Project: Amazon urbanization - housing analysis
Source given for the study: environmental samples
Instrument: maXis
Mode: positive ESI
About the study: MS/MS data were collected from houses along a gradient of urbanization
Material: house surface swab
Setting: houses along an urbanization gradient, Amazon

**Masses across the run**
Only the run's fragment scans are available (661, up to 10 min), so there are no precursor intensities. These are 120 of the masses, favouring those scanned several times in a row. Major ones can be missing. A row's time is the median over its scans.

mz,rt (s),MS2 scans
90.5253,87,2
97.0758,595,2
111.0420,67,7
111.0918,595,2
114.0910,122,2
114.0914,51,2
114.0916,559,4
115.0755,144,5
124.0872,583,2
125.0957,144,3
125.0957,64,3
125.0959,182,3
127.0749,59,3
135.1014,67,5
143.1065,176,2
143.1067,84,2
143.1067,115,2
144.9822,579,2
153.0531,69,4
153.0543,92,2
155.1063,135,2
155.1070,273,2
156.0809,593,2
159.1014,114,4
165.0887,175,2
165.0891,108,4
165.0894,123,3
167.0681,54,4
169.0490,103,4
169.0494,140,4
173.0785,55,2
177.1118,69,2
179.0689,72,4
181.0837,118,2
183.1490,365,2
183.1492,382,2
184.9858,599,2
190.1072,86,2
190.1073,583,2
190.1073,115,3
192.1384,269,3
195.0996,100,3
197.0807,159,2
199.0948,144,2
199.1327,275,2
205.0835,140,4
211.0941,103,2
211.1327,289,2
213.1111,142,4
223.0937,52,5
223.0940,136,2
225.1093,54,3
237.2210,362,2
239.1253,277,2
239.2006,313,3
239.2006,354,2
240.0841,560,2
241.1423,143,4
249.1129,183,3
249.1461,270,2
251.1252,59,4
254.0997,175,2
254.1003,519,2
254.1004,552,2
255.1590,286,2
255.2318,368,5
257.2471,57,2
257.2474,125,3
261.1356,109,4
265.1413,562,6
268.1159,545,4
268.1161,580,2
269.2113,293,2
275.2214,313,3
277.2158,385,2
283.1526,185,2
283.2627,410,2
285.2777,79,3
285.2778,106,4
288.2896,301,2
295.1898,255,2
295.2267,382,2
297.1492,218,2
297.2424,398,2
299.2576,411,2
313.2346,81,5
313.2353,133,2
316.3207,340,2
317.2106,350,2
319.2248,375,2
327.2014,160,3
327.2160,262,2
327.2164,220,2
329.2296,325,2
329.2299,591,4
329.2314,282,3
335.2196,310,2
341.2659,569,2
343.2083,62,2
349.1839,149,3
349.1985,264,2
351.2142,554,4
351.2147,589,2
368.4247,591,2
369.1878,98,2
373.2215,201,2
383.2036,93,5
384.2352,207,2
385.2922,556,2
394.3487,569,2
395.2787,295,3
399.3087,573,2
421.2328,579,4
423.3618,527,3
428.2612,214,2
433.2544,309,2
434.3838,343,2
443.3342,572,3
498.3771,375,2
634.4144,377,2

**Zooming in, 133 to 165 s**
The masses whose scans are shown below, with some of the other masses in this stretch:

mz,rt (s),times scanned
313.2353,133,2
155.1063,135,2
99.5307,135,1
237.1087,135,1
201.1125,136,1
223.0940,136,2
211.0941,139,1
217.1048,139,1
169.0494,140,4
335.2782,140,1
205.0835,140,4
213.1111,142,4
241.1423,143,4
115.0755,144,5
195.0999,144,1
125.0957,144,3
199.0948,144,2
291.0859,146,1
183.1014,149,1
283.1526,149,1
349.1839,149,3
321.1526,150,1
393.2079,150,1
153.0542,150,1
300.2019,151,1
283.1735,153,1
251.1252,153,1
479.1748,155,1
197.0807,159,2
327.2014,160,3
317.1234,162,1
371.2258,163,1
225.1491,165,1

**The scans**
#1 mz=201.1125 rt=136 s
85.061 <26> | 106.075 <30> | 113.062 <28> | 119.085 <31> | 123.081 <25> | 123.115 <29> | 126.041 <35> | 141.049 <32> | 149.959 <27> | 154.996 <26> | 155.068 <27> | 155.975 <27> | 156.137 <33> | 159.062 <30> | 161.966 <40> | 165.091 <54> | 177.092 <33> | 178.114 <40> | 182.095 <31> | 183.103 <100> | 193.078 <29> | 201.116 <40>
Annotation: Tentative composition C10H17O4+. Some main peaks are unassigned, so the spectrum may be mixed.

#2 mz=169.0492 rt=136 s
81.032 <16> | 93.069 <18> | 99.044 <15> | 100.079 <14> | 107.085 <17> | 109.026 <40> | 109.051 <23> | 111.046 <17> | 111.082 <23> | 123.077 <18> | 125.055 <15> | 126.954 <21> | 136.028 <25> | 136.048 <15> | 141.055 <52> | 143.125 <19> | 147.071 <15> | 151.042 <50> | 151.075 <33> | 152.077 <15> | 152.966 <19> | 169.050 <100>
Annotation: Tentative composition C8H9O4+.

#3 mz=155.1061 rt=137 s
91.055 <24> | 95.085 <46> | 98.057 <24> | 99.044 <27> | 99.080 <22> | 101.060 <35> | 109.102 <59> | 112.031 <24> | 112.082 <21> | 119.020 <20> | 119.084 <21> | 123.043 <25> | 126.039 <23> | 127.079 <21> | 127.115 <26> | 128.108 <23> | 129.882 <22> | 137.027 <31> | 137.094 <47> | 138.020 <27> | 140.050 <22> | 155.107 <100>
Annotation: Composition C9H15O2+; not identified further.

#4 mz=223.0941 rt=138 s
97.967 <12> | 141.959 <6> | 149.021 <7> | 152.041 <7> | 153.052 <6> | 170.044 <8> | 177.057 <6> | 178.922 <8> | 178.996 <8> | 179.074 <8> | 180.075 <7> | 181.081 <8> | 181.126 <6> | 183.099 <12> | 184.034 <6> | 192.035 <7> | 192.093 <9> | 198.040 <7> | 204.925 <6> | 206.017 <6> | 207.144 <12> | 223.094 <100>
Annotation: Tentative composition C10H16NaO4+. Another ion of the same compound would help confirm this.

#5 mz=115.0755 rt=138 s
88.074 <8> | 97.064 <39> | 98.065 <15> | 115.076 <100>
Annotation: Likely formula C6H10O2 ([M+H]+, ion C6H11O2+). Estimated probability 0.85.
Peaks: 115.076 C6H11O2+ (precursor); 97.064 C6H9O+

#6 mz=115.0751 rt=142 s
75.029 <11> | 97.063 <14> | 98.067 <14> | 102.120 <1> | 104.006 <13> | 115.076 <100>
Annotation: Tentative composition C6H11O2+.

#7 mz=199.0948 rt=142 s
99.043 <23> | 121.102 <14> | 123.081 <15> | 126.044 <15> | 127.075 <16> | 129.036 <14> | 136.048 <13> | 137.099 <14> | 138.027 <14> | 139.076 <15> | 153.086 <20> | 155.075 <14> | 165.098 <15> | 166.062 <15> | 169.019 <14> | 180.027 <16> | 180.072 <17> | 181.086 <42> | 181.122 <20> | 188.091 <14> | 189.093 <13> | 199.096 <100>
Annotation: Tentative composition C10H15O4+.

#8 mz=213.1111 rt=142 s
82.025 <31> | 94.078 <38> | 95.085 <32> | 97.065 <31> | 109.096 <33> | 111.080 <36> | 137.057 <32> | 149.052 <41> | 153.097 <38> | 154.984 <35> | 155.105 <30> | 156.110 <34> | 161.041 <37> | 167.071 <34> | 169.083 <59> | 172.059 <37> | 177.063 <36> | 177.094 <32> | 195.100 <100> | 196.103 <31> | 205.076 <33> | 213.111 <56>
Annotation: Tentative composition C11H17O4+. A better scan would help confirm this. Some main peaks are unassigned, so the spectrum may be mixed.

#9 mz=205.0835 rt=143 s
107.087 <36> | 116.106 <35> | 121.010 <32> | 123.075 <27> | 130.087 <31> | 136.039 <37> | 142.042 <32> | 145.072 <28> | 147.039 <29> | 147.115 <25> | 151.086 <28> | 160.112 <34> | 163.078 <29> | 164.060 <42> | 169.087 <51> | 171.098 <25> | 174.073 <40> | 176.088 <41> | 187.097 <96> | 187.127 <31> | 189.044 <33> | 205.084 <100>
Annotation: Tentative composition C10H14NaO3+. Another ion of the same compound would help confirm this. Some main peaks are unassigned, so the spectrum may be mixed.

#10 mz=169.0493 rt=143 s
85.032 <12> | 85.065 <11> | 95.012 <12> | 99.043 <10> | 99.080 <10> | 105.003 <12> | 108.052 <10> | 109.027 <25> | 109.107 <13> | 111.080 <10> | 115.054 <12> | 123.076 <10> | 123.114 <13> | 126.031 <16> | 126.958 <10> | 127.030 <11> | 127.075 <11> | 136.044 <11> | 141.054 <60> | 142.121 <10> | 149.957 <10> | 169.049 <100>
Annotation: Tentative composition C8H9O4+.

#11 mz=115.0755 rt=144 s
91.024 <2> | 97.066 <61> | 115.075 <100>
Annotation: Tentative composition C6H11O2+. A better scan would help confirm this.

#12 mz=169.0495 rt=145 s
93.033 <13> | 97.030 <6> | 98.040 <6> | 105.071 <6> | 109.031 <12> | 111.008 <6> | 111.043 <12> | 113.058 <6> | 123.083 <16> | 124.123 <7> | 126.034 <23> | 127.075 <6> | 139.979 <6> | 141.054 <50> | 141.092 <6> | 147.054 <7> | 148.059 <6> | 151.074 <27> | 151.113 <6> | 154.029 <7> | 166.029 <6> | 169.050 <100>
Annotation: Composition C8H9O4+; not identified further.

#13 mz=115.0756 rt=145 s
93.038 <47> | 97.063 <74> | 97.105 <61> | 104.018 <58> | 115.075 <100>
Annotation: Likely formula C6H10O2 ([M+H]+, ion C6H11O2+).

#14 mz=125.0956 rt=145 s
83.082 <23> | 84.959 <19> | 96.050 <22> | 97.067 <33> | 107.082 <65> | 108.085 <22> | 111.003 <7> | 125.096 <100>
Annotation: Tentative composition C8H13O+. A better scan would help confirm this.

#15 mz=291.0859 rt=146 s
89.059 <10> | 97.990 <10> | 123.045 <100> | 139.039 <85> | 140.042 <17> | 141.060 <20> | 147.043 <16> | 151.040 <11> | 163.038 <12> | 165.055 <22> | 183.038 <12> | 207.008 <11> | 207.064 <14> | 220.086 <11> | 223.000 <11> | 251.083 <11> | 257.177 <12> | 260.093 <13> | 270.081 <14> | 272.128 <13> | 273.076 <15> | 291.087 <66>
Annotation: Composition C15H15O6+; not identified further. Estimated probability 1.00.
Peaks: 291.087 C15H15O6+ (precursor); 273.076 C15H13O5+; 207.064 C11H11O4+; 165.055 C9H9O3+; 163.038 C9H7O3+; 151.040 C8H7O3+; 147.043 C9H7O2+; 139.039 C7H7O3+; 123.045 C7H7O2+; 89.059 C4H9O2+
Chance of each structure for C15H14O6 [M+H]+: 0.24 epicatechin, Oc1cc(O)c2c(c1)OC(c1ccc(O)c(O)c1)C(O)C2; 0.76 none of these

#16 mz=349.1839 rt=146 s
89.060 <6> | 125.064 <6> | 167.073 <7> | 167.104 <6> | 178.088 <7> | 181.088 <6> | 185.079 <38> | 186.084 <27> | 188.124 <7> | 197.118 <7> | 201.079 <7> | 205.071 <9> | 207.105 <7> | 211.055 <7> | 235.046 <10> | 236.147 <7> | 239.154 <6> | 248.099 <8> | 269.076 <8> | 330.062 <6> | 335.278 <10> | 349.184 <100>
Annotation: Tentative composition C14H30NaO8+. Another ion of the same compound would help confirm this.

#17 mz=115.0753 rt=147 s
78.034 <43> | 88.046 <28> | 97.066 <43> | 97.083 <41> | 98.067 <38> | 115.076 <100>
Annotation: Likely formula C6H10O2 ([M+H]+, ion C6H11O2+).

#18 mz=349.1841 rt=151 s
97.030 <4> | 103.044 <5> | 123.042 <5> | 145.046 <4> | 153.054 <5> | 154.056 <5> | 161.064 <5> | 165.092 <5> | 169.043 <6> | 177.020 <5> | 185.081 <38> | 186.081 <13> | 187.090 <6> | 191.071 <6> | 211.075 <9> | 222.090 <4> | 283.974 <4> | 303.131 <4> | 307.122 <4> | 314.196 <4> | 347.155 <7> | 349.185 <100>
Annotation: Tentative composition C14H30NaO8+. Another ion of the same compound would help confirm this.

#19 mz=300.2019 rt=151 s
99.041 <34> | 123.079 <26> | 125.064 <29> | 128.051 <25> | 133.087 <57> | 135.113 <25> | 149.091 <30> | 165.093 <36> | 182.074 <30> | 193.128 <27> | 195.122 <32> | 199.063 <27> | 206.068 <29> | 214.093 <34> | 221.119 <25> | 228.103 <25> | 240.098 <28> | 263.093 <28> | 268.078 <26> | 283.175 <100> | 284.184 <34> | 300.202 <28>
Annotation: Tentative composition C12H30NO7+. Another ion of the same compound would help confirm this. Some main peaks are unassigned, so the spectrum may be mixed.

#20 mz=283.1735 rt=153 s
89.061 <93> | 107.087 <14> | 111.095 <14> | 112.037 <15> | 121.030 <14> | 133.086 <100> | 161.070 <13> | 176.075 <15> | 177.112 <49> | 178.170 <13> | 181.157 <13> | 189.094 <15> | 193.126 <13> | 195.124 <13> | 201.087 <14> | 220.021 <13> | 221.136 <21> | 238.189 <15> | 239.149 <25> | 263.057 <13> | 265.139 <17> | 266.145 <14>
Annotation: [M+H]+ of C12H26O7; best candidate, uncertain: Hexaethylene glycol, OCCOCCOCCOCCOCCOCCO.

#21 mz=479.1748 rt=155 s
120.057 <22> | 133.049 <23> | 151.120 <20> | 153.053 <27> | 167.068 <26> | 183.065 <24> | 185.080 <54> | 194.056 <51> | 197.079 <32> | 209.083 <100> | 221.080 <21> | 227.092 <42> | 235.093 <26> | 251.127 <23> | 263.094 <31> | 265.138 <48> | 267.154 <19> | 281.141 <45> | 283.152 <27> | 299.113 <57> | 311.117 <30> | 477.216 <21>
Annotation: Tentative composition C20H31O13+.

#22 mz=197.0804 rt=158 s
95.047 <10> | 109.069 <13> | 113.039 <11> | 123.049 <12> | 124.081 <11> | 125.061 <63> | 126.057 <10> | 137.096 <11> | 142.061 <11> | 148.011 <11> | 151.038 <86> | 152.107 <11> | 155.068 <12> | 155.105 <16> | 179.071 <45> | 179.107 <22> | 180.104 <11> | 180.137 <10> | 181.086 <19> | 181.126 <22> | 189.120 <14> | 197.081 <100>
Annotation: Composition C10H13O4+; not identified further.

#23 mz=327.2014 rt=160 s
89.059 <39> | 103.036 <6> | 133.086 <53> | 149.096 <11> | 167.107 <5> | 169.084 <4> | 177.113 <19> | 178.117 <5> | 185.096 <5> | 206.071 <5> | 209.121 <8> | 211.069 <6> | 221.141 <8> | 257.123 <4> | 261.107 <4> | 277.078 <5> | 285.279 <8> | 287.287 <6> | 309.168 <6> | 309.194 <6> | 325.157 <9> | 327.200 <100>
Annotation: [M+H]+ of C14H30O8; best candidate, uncertain: heptaethylene glycol, OCCOCCOCCOCCOCCOCCOCCO. Estimated probability 0.62.
Peaks: 327.200 C14H31O8+ (precursor); 257.123 C9H21O8+; 177.113 C8H17O4+; 167.107 C10H15O2+; 149.096 C10H13O+; 133.086 C6H13O3+; 89.059 C4H9O2+
Chance of each structure for C14H30O8 [M+H]+: 0.62 heptaethylene glycol, OCCOCCOCCOCCOCCOCCOCCO; 0.38 none of these

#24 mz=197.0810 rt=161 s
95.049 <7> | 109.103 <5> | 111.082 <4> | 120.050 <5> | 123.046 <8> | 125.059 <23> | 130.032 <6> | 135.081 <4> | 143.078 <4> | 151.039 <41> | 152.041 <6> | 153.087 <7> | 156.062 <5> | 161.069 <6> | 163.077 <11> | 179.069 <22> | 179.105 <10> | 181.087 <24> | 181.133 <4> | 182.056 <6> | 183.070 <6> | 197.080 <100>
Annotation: Composition C10H13O4+; not identified further.

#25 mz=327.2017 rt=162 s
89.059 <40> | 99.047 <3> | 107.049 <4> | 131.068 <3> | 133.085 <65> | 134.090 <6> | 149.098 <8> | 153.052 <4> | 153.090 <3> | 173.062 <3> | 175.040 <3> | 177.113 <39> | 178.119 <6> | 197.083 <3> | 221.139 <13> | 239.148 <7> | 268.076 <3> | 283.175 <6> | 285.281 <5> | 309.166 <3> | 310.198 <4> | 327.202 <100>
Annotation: heptaethylene glycol, OCCOCCOCCOCCOCCOCCOCCO; C14H30O8, [M+H]+. No standard was run. Estimated probability 0.91. Class: Organooxygen compounds.
Peaks: 327.202 C14H31O8+ (precursor); 283.175 C12H27O7+; 239.148 C10H23O6+ (piece *OCCOCCOCCOCCOCCO); 221.139 C10H21O5+ (piece *CCOCCOCCOCCOCCO); 177.113 C8H17O4+ (piece *CCOCCOCCOCCO); 153.090 C9H13O2+; 133.085 C6H13O3+ (piece *CCOCCOCCO); 107.049 C7H7O+; 89.059 C4H9O2+ (piece *CCOCCO)
Chance of each structure for C14H30O8 [M+H]+: 0.91 heptaethylene glycol, OCCOCCOCCOCCOCCOCCOCCO; 0.09 none of these

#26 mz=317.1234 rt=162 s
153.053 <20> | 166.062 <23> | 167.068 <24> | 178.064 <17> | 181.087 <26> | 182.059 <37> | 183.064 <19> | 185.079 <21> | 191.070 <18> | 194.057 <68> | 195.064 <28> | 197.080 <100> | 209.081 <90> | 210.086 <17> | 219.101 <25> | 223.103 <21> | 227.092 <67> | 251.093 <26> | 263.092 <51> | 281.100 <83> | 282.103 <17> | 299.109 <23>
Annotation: Likely formula C14H20O8 ([M+H]+, ion C14H21O8+). Estimated probability 0.96.
Peaks: 281.100 C14H17O6+; 263.092 C14H15O5+; 251.093 C13H15O5+; 227.092 C11H15O5+; 219.101 C13H15O3+; 209.081 C11H13O4+; 197.080 C10H13O4+; 195.064 C10H11O4+; 194.057 C10H10O4+•; 191.070 C11H11O3+; 183.064 C9H11O4+; 181.087 C10H13O3+; 166.062 C9H10O3+•

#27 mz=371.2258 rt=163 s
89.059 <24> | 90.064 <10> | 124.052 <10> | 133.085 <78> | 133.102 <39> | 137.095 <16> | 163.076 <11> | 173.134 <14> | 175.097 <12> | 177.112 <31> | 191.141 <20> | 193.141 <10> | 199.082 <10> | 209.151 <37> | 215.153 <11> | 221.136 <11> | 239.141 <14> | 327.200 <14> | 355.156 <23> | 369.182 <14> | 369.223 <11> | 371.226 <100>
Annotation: Tentative composition C16H35O9+. A better scan would help confirm this.

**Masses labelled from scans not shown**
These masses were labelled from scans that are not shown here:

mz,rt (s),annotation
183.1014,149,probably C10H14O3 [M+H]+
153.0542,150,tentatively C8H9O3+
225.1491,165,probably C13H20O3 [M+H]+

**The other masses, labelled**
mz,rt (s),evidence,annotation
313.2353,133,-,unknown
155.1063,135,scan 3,probably C9H15O2+
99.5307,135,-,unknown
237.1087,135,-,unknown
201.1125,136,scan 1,tentatively C10H17O4+ (the spectrum may be mixed)
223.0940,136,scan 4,tentatively C10H16NaO4+
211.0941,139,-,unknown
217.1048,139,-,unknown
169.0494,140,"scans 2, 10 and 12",tentatively C8H9O4+
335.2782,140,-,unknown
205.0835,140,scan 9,tentatively C10H14NaO3+ (the spectrum may be mixed)
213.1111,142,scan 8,tentatively C11H17O4+ (the spectrum may be mixed)
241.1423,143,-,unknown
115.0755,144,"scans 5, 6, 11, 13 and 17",probably C6H10O2 [M+H]+
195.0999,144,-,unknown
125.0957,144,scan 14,tentatively C8H13O+
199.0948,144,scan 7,tentatively C10H15O4+
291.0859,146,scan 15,C15H15O6+
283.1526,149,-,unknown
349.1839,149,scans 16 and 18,tentatively C14H30NaO8+
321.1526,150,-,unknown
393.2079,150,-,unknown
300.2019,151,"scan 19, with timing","probably [M+NH4]+ of the molecule that gives 283.1735 (tentatively Hexaethylene glycol), usually a lab contaminant"
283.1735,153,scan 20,"tentatively Hexaethylene glycol, C12H26O7 [M+H]+, usually a lab contaminant"
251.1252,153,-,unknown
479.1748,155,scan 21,tentatively C20H31O13+
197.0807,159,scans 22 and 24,probably C10H13O4+
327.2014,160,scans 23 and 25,"heptaethylene glycol, C14H30O8 [M+H]+, usually a lab contaminant"
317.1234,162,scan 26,probably C14H20O8 [M+H]+
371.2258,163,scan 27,tentatively C16H35O9+

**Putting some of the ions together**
- At 153 s, 2 masses probably come from one molecule, tentatively Hexaethylene glycol (C12H26O7), usually a lab contaminant: 283.1735 [M+H]+ and 300.2019 [M+NH4]+.